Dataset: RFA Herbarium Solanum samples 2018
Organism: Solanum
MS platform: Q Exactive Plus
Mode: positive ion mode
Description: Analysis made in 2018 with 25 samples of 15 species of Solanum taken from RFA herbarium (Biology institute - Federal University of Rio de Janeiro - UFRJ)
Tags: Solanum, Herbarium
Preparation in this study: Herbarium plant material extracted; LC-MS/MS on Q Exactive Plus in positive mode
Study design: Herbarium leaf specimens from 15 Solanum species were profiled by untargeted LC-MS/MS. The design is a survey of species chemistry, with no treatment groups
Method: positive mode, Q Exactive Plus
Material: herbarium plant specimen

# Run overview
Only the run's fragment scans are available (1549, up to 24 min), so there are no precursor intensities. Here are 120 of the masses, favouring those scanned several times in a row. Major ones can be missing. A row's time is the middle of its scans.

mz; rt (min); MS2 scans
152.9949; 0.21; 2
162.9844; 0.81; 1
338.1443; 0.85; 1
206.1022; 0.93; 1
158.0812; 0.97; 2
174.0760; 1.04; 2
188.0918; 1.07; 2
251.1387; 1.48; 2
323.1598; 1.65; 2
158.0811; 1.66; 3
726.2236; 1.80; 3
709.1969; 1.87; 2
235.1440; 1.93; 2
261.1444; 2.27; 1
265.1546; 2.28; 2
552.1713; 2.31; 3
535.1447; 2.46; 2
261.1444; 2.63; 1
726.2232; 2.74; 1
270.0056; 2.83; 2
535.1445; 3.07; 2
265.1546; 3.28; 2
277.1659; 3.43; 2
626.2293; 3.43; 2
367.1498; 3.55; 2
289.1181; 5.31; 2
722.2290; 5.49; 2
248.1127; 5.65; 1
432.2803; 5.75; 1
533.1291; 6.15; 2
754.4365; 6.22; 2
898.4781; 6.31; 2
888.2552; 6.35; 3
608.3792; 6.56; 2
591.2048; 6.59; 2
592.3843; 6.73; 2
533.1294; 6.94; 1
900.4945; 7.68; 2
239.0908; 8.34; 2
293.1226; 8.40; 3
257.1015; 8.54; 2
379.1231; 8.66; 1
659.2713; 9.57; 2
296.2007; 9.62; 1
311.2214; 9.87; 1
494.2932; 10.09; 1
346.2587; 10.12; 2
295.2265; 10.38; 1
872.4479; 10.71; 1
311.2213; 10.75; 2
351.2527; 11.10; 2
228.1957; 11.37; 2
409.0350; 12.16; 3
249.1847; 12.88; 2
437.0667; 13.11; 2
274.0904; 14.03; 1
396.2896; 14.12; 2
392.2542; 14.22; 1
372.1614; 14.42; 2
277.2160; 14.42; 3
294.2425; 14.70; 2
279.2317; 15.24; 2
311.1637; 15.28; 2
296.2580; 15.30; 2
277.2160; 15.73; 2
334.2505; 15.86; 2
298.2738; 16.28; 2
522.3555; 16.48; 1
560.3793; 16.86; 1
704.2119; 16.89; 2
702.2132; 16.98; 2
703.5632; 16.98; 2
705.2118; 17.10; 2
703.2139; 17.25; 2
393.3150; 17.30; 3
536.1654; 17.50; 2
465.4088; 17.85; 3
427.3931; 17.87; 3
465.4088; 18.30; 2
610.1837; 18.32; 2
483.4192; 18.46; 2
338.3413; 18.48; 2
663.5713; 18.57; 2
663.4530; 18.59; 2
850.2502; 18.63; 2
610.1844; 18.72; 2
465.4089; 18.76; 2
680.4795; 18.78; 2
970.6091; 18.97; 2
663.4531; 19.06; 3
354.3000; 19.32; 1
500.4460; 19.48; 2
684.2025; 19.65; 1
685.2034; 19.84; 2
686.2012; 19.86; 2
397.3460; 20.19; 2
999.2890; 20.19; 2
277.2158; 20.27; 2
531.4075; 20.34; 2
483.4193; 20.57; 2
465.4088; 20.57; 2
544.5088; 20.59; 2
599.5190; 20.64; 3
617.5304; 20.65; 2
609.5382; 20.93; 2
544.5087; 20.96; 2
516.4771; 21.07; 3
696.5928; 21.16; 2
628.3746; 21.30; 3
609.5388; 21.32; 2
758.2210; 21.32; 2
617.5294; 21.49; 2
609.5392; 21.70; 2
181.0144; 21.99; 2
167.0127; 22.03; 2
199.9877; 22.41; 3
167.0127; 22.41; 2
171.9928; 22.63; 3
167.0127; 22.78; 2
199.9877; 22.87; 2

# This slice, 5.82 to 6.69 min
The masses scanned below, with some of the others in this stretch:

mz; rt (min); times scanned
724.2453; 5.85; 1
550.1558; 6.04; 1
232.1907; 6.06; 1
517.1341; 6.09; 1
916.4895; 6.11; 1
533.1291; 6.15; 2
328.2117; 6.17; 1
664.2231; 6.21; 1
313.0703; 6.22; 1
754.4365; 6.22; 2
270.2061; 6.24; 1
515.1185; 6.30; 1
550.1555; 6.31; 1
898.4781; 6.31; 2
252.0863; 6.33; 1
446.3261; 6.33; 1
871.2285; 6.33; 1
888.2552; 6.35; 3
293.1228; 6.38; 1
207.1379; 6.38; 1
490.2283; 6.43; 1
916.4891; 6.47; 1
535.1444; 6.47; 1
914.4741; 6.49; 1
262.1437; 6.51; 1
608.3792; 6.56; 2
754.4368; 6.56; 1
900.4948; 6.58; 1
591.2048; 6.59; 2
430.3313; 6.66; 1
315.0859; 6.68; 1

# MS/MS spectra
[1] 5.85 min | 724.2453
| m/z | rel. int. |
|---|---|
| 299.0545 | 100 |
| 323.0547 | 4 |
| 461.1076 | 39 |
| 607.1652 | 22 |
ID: Tentative formulas, best first: C33H42NO17+, score 0.59. Under C33H42NO17+: assigned product ions: 607.1652 C28H31O15+, 461.1076 C22H21O11+, 299.0545 C16H11O6+. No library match.

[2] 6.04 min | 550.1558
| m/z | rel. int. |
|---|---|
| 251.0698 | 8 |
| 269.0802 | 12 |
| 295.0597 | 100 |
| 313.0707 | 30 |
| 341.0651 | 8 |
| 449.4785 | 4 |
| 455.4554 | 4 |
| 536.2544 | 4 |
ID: The ion is C25H28NO13+. Another ion of the same compound would help confirm this. Estimated probability 0.91.
Peak assignments: 251.0698 = C16H11O3+; 269.0802 = C16H13O4+; 295.0597 = C17H11O5+; 313.0707 = C17H13O6+; 341.0651 = C18H13O7+

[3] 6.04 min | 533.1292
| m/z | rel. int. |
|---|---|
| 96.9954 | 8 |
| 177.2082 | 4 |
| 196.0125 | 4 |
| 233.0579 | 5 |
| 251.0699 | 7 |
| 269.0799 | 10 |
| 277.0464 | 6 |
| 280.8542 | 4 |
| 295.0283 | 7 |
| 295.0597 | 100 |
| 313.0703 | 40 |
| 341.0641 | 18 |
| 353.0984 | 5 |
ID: Ion C25H25O13+, likely [M+H]+ of C25H24O13; structure open. Estimated probability 0.90.
Peak assignments: 251.0699 = C16H11O3+; 269.0799 = C16H13O4+; 295.0597 = C17H11O5+; 313.0703 = C17H13O6+

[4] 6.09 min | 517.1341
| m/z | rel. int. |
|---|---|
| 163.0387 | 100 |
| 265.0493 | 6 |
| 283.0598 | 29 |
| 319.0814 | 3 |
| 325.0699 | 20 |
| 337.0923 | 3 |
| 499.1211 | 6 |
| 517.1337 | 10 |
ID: Formula: undetermined. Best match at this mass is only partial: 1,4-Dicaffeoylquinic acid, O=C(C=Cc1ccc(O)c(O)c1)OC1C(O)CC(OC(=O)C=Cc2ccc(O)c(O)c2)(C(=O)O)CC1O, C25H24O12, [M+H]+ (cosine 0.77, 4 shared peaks).

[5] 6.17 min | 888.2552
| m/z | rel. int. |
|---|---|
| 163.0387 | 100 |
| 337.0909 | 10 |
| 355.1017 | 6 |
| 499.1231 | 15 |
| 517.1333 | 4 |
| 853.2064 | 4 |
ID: Ion C41H46NO21+, likely [M+NH4]+ of C41H42O21; structure open. Estimated probability 0.95.
Peak assignments: 163.0387 = C9H7O3+; 337.0909 = C16H17O8+; 355.1017 = C16H19O9+; 499.1231 = C25H23O11+; 517.1333 = C25H25O12+

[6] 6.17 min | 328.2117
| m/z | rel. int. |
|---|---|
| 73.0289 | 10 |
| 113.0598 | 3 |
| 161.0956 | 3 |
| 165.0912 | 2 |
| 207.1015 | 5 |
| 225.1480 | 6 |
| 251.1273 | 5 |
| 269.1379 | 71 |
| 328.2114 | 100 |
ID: Ion C17H30NO5+, likely [M]+ of C17H30NO5; structure open. Estimated probability 0.82.
Peak assignments: 73.0289 = C3H5O2+; 113.0598 = C6H9O2+; 161.0956 = C11H13O+; 225.1480 = C13H21O3+ (loss of C4H9NO2); 251.1273 = C14H19O4+; 269.1379 = C14H21O5+ (loss of C3H9N); 328.2114 = precursor

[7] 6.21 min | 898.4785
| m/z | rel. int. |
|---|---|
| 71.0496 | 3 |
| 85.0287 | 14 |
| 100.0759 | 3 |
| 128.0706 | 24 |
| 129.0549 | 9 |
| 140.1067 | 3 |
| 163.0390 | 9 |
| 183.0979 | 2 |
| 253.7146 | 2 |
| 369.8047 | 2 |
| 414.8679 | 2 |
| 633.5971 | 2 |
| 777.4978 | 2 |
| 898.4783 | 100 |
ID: Tentative composition C45H72NO17+. The call may need more than this one scan. Estimated probability 0.59.
Peak assignments: 71.0496 = C4H7O+; 85.0287 = C4H5O2+; 129.0549 = C6H9O3+; 163.0390 = C9H7O3+; 898.4783 = precursor

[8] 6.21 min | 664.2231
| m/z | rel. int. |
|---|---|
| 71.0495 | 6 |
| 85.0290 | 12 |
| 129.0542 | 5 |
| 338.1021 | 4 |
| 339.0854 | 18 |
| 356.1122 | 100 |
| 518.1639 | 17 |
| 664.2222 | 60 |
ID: Ion C31H38NO15+, likely [M+H]+ of C31H37NO15; structure open. Estimated probability 0.86. Likely class: Flavonoids.
Peak assignments: 71.0495 = C4H7O+; 85.0290 = C4H5O2+; 129.0542 = C6H9O3+; 338.1021 = C19H16NO5+; 339.0854 = C19H15O6+; 356.1122 = C19H18NO6+; 518.1639 = C22H30O14+•; 664.2222 = precursor

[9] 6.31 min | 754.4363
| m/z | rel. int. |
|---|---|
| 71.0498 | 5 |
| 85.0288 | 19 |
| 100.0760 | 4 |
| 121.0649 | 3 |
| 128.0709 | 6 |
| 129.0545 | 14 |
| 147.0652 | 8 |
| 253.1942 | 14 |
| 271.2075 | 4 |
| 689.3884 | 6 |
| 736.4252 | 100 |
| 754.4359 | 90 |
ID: Ion C39H64NO13+, likely [M+H]+ of C39H63NO13; structure open. Estimated probability 0.84. Likely class: Steroids and steroid derivatives.
Peak assignments: 71.0498 = C4H7O+; 85.0288 = C4H5O2+; 128.0709 = C6H10NO2+; 129.0545 = C6H9O3+; 147.0652 = C6H11O4+; 253.1942 = C19H25+; 689.3884 = C38H57O11+; 736.4252 = C39H62NO12+ (loss of H2O); 754.4359 = precursor
Possible structures for C39H63NO13 [M+H]+ (probability): CC1OC(OC2C(OC3CCC4(C)C(=CCC5C4CCC4(C)C5CC5OC6(NCC(CO)CC6O)C(C)C54)C3)OC(CO)C(O)C2O)C(O)C(O)C1O (in silico): 9%; CC1OC(OC2C(CO)OC(OC3CCC4(C)C(=CCC5C4CCC4(C)C5CC5OC6(NCC(CO)CC6O)C(C)C54)C3)C(O)C2O)C(O)C(O)C1O (in silico): 5%; none of these: 86%

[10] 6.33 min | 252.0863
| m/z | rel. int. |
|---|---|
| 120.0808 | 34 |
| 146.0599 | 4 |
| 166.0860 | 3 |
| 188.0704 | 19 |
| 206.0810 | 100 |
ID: Likely n-carboxyacetyl-d-phenylalanine, O=C(O)CC(=O)NC(Cc1ccccc1)C(=O)O (C12H13NO5, [M+H]+). Estimated probability 0.75. Likely class: Carboxylic acids and derivatives.
Peak assignments: 120.0808 = C8H10N+ phenylalanine immonium; 146.0599 = C9H8NO+ (loss of C3H6O4); 188.0704 = C11H10NO2+ (loss of CH2O2 + H2O); 206.0810 = C11H12NO3+ (loss of CH2O2)
Possible structures for C12H13NO5 [M+H]+ (probability): n-carboxyacetyl-d-phenylalanine, O=C(O)CC(=O)NC(Cc1ccccc1)C(=O)O: 75%; none of these: 25%

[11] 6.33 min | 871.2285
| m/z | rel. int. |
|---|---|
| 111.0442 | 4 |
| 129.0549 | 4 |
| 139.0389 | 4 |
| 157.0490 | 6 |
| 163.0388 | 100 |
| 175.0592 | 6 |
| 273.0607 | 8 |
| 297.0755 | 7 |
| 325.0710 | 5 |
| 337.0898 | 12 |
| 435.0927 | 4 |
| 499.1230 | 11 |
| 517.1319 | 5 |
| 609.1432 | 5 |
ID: Appears at about the same time as scan 5, and together they fit one molecule, C41H42O21, as [M+NH4]+ there and [M+H]+ here. So this ion is probably C41H43O21+.
Peak assignments: 129.0549 = C6H9O3+; 139.0389 = C7H7O3+; 157.0490 = C7H9O4+; 163.0388 = C9H7O3+; 175.0592 = C7H11O5+; 273.0607 = C11H13O8+; 297.0755 = C17H13O5+; 325.0710 = C18H13O6+; 435.0927 = C20H19O11+; 499.1230 = C25H23O11+; 609.1432 = C27H29O16+

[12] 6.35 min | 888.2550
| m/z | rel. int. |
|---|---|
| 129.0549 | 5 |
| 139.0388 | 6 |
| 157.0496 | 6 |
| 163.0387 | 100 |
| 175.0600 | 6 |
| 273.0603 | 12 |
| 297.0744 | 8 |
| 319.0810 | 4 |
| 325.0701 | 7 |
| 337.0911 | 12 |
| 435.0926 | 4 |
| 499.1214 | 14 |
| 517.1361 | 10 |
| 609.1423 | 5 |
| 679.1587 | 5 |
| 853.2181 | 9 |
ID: Ion C41H46NO21+, likely [M+NH4]+ of C41H42O21; structure open. Estimated probability 0.95.
Peak assignments: 129.0549 = C6H9O3+; 139.0388 = C7H7O3+; 157.0496 = C7H9O4+; 163.0387 = C9H7O3+; 175.0600 = C7H11O5+; 273.0603 = C11H13O8+; 319.0810 = C16H15O7+; 325.0701 = C18H13O6+; 337.0911 = C16H17O8+; 435.0926 = C20H19O11+; 853.2181 = C41H41O20+ (loss of H2O + NH3)

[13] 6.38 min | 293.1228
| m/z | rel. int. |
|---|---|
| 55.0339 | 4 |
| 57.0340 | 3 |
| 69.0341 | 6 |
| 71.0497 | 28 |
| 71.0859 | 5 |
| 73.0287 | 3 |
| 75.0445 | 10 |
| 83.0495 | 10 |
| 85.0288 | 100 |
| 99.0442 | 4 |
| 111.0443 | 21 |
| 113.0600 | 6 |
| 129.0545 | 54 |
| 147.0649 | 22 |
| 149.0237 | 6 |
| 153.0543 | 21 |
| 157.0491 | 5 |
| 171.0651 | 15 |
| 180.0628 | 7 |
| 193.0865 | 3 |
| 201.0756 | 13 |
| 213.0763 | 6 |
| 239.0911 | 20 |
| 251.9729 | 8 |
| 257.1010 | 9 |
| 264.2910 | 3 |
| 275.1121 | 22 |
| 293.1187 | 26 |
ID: The ion is C12H21O8+. Estimated probability 1.00.
Peak assignments: 69.0341 = C4H5O+; 71.0497 = C4H7O+; 71.0859 = C5H11+; 75.0445 = C3H7O2+; 83.0495 = C5H7O+; 85.0288 = C4H5O2+; 99.0442 = C5H7O2+ (loss of C7H14O6); 111.0443 = C6H7O2+ (loss of C6H14O6); 113.0600 = C6H9O2+ (loss of C6H12O6); 129.0545 = C6H9O3+ (loss of C6H12O5); 147.0649 = C6H11O4+ (loss of C6H10O4); 149.0237 = C8H5O3+; 153.0543 = C8H9O3+; 157.0491 = C7H9O4+ (loss of C5H12O4); 171.0651 = C8H11O4+ (loss of C4H10O4); 201.0756 = C9H13O5+ (loss of C3H8O3); 213.0763 = C10H13O5+; 239.0911 = C12H15O5+ (loss of 3 H2O); 257.1010 = C12H17O6+ (loss of 2 H2O); 275.1121 = C12H19O7+ (loss of H2O)

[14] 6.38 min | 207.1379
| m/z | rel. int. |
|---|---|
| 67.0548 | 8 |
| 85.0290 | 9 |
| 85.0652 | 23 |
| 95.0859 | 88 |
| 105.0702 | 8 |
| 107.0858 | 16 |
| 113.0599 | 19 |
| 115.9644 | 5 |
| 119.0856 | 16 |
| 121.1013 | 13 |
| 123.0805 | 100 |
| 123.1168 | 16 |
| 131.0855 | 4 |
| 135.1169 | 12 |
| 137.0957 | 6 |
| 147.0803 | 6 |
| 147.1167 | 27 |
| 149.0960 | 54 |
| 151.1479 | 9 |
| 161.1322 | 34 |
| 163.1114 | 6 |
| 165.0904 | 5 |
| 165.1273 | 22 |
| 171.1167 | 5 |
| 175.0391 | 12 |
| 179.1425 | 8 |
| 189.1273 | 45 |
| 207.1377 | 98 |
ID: The ion is C13H19O2+. Estimated probability 1.00.
Peak assignments: 67.0548 = C5H7+ (loss of C8H12O2); 85.0290 = C4H5O2+ (loss of C9H14); 85.0652 = C5H9O+ (loss of C8H10O); 95.0859 = C7H11+ (loss of C6H8O2); 105.0702 = C8H9+ (loss of C5H10O2); 107.0858 = C8H11+ (loss of C5H8O2); 113.0599 = C6H9O2+ (loss of C7H10); 119.0856 = C9H11+ (loss of C4H8O2); 121.1013 = C9H13+ (loss of C4H6O2); 123.0805 = C8H11O+ (loss of C5H8O); 123.1168 = C9H15+ (loss of C4H4O2); 131.0855 = C10H11+ (loss of C3H8O2); 135.1169 = C10H15+ (loss of C3H4O2); 137.0957 = C9H13O+ (loss of C4H6O); 147.0803 = C10H11O+ (loss of C3H8O); 147.1167 = C11H15+ (loss of C2H4O2); 149.0960 = C10H13O+ (loss of C3H6O); 151.1479 = C11H19+ (loss of C2O2); 161.1322 = C12H17+ (loss of CH2O2); 163.1114 = C11H15O+ (loss of C2H4O); 165.0904 = C10H13O2+ (loss of C3H6); 165.1273 = C11H17O+ (loss of C2H2O); 171.1167 = C13H15+ (loss of 2 H2O); 179.1425 = C12H19O+ (loss of CO); 189.1273 = C13H17O+ (loss of H2O); 207.1377 = precursor

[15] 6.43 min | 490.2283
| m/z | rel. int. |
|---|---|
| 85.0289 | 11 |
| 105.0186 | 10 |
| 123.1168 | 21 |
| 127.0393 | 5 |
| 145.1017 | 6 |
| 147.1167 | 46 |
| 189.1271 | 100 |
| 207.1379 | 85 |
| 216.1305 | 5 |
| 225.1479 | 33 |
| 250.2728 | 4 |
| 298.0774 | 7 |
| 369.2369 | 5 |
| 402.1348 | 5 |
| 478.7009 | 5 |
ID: Ion C22H36NO11+, likely [M+NH4]+ of C22H32O11; structure open. Estimated probability 0.96.
Peak assignments: 85.0289 = C4H5O2+; 105.0186 = C3H5O4+; 123.1168 = C9H15+; 127.0393 = C6H7O3+; 145.1017 = C11H13+; 147.1167 = C11H15+; 189.1271 = C13H17O+; 207.1379 = C13H19O2+; 225.1479 = C13H21O3+; 298.0774 = C9H16NO10+ (loss of C13H20O)

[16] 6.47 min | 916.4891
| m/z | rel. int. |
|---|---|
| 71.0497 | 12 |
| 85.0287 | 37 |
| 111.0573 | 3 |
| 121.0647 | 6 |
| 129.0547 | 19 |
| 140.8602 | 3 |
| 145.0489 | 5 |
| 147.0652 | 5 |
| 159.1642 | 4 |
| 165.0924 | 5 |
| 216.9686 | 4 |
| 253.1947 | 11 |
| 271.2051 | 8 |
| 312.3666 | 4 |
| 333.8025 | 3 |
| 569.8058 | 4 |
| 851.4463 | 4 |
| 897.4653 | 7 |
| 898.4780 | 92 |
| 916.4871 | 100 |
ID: Ion C45H74NO18+, likely [M+H]+ of C45H73NO18; structure open. Estimated probability 0.89. Likely class: Steroids and steroid derivatives.
Peak assignments: 71.0497 = C4H7O+; 85.0287 = C4H5O2+; 121.0647 = C8H9O+; 129.0547 = C6H9O3+; 145.0489 = C6H9O4+; 147.0652 = C6H11O4+; 253.1947 = C19H25+; 271.2051 = C19H27O+; 898.4780 = C45H72NO17+ (loss of H2O); 916.4871 = precursor
Possible structures for C45H73NO18 [M+H]+ (probability): CC1OC(OC2C(OC3C(O)C(O)OC(CO)C3O)OC(CO)C(O)C2OC2CCC3(C)C(=CCC4C3CCC3(C)C4CC4OC5(NCC(CO)CC5O)C(C)C43)C2)C(O)C(O)C1O (in silico): 13%; none of these: 87%

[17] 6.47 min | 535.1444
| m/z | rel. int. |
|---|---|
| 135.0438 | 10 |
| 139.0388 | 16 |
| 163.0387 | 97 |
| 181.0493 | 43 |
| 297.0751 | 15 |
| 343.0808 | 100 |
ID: Ion C25H27O13+, likely [M+H]+ of C25H26O13; structure open. Estimated probability 0.93. Likely class: Organooxygen compounds.
Peak assignments: 135.0438 = C8H7O2+; 139.0388 = C7H7O3+; 163.0387 = C9H7O3+; 181.0493 = C9H9O4+; 297.0751 = C17H13O5+; 343.0808 = C18H15O7+ (loss of C7H12O6)

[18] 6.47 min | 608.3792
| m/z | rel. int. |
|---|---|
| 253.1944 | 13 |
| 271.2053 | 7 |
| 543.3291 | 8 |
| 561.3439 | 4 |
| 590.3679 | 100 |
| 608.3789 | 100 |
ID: Ion C33H54NO9+, likely [M+H]+ of C33H53NO9; structure open. Estimated probability 0.92. Likely class: Steroids and steroid derivatives.
Peak assignments: 253.1944 = C19H25+; 271.2053 = C19H27O+; 590.3679 = C33H52NO8+ (loss of H2O); 608.3789 = precursor
Possible structures for C33H53NO9 [M+H]+ (probability): CC1C2C(CC3C4CC=C5CC(OC6OC(CO)C(O)C(O)C6O)CCC5(C)C4CCC32C)OC12NCC(CO)CC2O (in silico): 14%; CC1C2NCC(CO)CC2(O)OC2CC3C4CC=C5CC(OC6OC(CO)C(O)C(O)C6O)CCC5(C)C4CCC3(C)C21 (in silico): 3%; none of these: 83%

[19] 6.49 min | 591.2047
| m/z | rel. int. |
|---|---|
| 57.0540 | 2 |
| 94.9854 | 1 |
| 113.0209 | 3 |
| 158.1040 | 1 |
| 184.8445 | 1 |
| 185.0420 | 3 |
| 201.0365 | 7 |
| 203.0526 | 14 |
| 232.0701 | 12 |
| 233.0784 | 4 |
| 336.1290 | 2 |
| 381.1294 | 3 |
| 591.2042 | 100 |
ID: Ion C27H36NaO13+, likely [M+Na]+ of C27H36O13; structure open. Estimated probability 0.94.
Peak assignments: 113.0209 = C3H6NaO3+; 185.0420 = C6H10NaO5+; 201.0365 = C6H10NaO6+; 203.0526 = C6H12NaO6+; 232.0701 = C11H13NaO4+•; 233.0784 = C11H14NaO4+; 591.2042 = precursor
Possible structures for C27H36O13 [M+Na]+ (probability): Guaiacylglycerol beta-sinapyl ether 7-O-glucoside, COc1cc(C(OC2OC(CO)C(O)C(O)C2O)C(CO)Oc2c(OC)cc(C=CCO)cc2OC)ccc1O: 46%; COc1cc(C=CCO)ccc1OC(CO)C(OC1OC(CO)C(O)C(O)C1O)c1cc(OC)c(O)c(OC)c1: 13%; Citrusin B, COc1cc(C(O)C(CO)Oc2c(OC)cc(C=CCO)cc2OC)ccc1OC1OC(CO)C(O)C(O)C1O: 6%; none of these: 35%

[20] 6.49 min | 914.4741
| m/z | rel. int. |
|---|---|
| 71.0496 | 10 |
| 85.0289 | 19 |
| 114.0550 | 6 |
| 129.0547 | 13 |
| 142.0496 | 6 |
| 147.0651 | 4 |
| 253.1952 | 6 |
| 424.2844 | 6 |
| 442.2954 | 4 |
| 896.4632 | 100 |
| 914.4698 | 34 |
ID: Precursor loses H2O to 896.4632. Low-mass fragments fit 142.0496 C6H8NO3+, 129.0547 C6H9O3+, 114.0550 C5H8NO2+, 71.0496 C4H7O+. Formula: undetermined. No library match.

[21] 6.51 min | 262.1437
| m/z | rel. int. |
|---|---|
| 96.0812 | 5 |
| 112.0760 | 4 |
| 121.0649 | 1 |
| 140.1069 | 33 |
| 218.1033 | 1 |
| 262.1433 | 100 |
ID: Ion C15H20NO3+, likely [M+H]+ of C15H19NO3; structure open. Estimated probability 0.92. Likely class: Benzene and substituted derivatives.
Peak assignments: 96.0812 = C6H10N+ (loss of C9H10O3); 112.0760 = C6H10NO+ (loss of C9H10O2); 140.1069 = C8H14NO+ (loss of C7H6O2); 262.1433 = precursor
Possible structures for C15H19NO3 [M+H]+ (probability): CN1C2CC(OC(=O)c3ccccc3)CC1C(O)C2: 19%; CN1C2CC(O)CC1C(OC(=O)c1ccccc1)C2: 10%; none of these: 71%

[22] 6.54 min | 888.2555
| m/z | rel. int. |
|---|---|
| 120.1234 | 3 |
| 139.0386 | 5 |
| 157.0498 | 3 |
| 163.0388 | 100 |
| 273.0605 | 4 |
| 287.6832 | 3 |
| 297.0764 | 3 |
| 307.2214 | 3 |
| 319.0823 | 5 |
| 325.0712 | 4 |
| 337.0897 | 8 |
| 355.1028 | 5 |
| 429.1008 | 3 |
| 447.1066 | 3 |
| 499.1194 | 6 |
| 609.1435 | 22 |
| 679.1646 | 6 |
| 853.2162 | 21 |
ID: Ion C41H46NO21+, likely [M+NH4]+ of C41H42O21; structure open. Estimated probability 0.94.
Peak assignments: 139.0386 = C7H7O3+; 163.0388 = C9H7O3+; 273.0605 = C11H13O8+; 325.0712 = C18H13O6+; 355.1028 = C16H19O9+; 609.1435 = C27H29O16+; 679.1646 = C34H31O15+; 853.2162 = C41H41O20+ (loss of H2O + NH3)

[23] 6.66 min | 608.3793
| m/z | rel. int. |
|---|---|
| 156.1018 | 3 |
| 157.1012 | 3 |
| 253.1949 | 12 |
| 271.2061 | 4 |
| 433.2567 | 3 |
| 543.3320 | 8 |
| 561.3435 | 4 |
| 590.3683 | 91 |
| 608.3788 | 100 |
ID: Ion C33H54NO9+, likely [M+H]+ of C33H53NO9; structure open. Estimated probability 0.93. Likely class: Steroids and steroid derivatives.
Peak assignments: 253.1949 = C19H25+; 271.2061 = C19H27O+; 543.3320 = C32H47O7+; 561.3435 = C32H49O8+ (loss of CH5NO); 590.3683 = C33H52NO8+ (loss of H2O); 608.3788 = precursor
Possible structures for C33H53NO9 [M+H]+ (probability): CC1C2C(CC3C4CC=C5CC(OC6OC(CO)C(O)C(O)C6O)CCC5(C)C4CCC32C)OC12NCC(CO)CC2O (in silico): 14%; CC1C2NCC(CO)CC2(O)OC2CC3C4CC=C5CC(OC6OC(CO)C(O)C(O)C6O)CCC5(C)C4CCC3(C)C21 (in silico): 3%; none of these: 83%

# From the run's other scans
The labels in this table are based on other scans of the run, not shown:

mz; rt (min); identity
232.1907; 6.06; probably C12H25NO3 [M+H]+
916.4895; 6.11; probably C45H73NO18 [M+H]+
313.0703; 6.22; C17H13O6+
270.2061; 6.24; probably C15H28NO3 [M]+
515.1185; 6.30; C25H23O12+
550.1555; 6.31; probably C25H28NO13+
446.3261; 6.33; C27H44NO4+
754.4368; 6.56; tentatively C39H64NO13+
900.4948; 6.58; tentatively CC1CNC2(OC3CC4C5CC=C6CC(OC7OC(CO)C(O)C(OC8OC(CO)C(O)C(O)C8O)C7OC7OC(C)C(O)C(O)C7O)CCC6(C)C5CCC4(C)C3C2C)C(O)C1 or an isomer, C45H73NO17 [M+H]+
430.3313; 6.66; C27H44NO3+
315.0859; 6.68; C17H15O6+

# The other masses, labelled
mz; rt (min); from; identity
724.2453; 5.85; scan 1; not assigned
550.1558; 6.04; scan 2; probably C25H28NO13+
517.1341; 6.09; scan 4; not assigned
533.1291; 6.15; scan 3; probably C25H24O13 [M+H]+
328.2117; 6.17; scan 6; probably C17H30NO5 [M]+
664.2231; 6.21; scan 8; probably C31H37NO15 [M+H]+
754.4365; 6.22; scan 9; probably C39H63NO13 [M+H]+
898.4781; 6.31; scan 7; tentatively C45H72NO17+
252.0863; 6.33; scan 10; likely n-carboxyacetyl-d-phenylalanine, C12H13NO5 [M+H]+
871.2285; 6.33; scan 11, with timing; probably [M+H]+ of the molecule that gives 888.2552 (C41H42O21)
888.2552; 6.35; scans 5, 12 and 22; probably C41H42O21 [M+NH4]+
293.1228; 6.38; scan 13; C12H21O8+
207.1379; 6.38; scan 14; C13H19O2+
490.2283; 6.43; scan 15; probably C22H32O11 [M+NH4]+
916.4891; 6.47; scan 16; probably C45H73NO18 [M+H]+
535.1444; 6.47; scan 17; probably C25H26O13 [M+H]+
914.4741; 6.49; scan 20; not assigned
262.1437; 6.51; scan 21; probably C15H19NO3 [M+H]+
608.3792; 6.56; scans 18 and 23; probably C33H53NO9 [M+H]+
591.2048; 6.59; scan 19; probably C27H36O13 [M+Na]+

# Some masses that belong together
- At 6.35 min, 2 masses probably come from one molecule, C41H42O21: 888.2552 [M+NH4]+ and 871.2285 [M+H]+.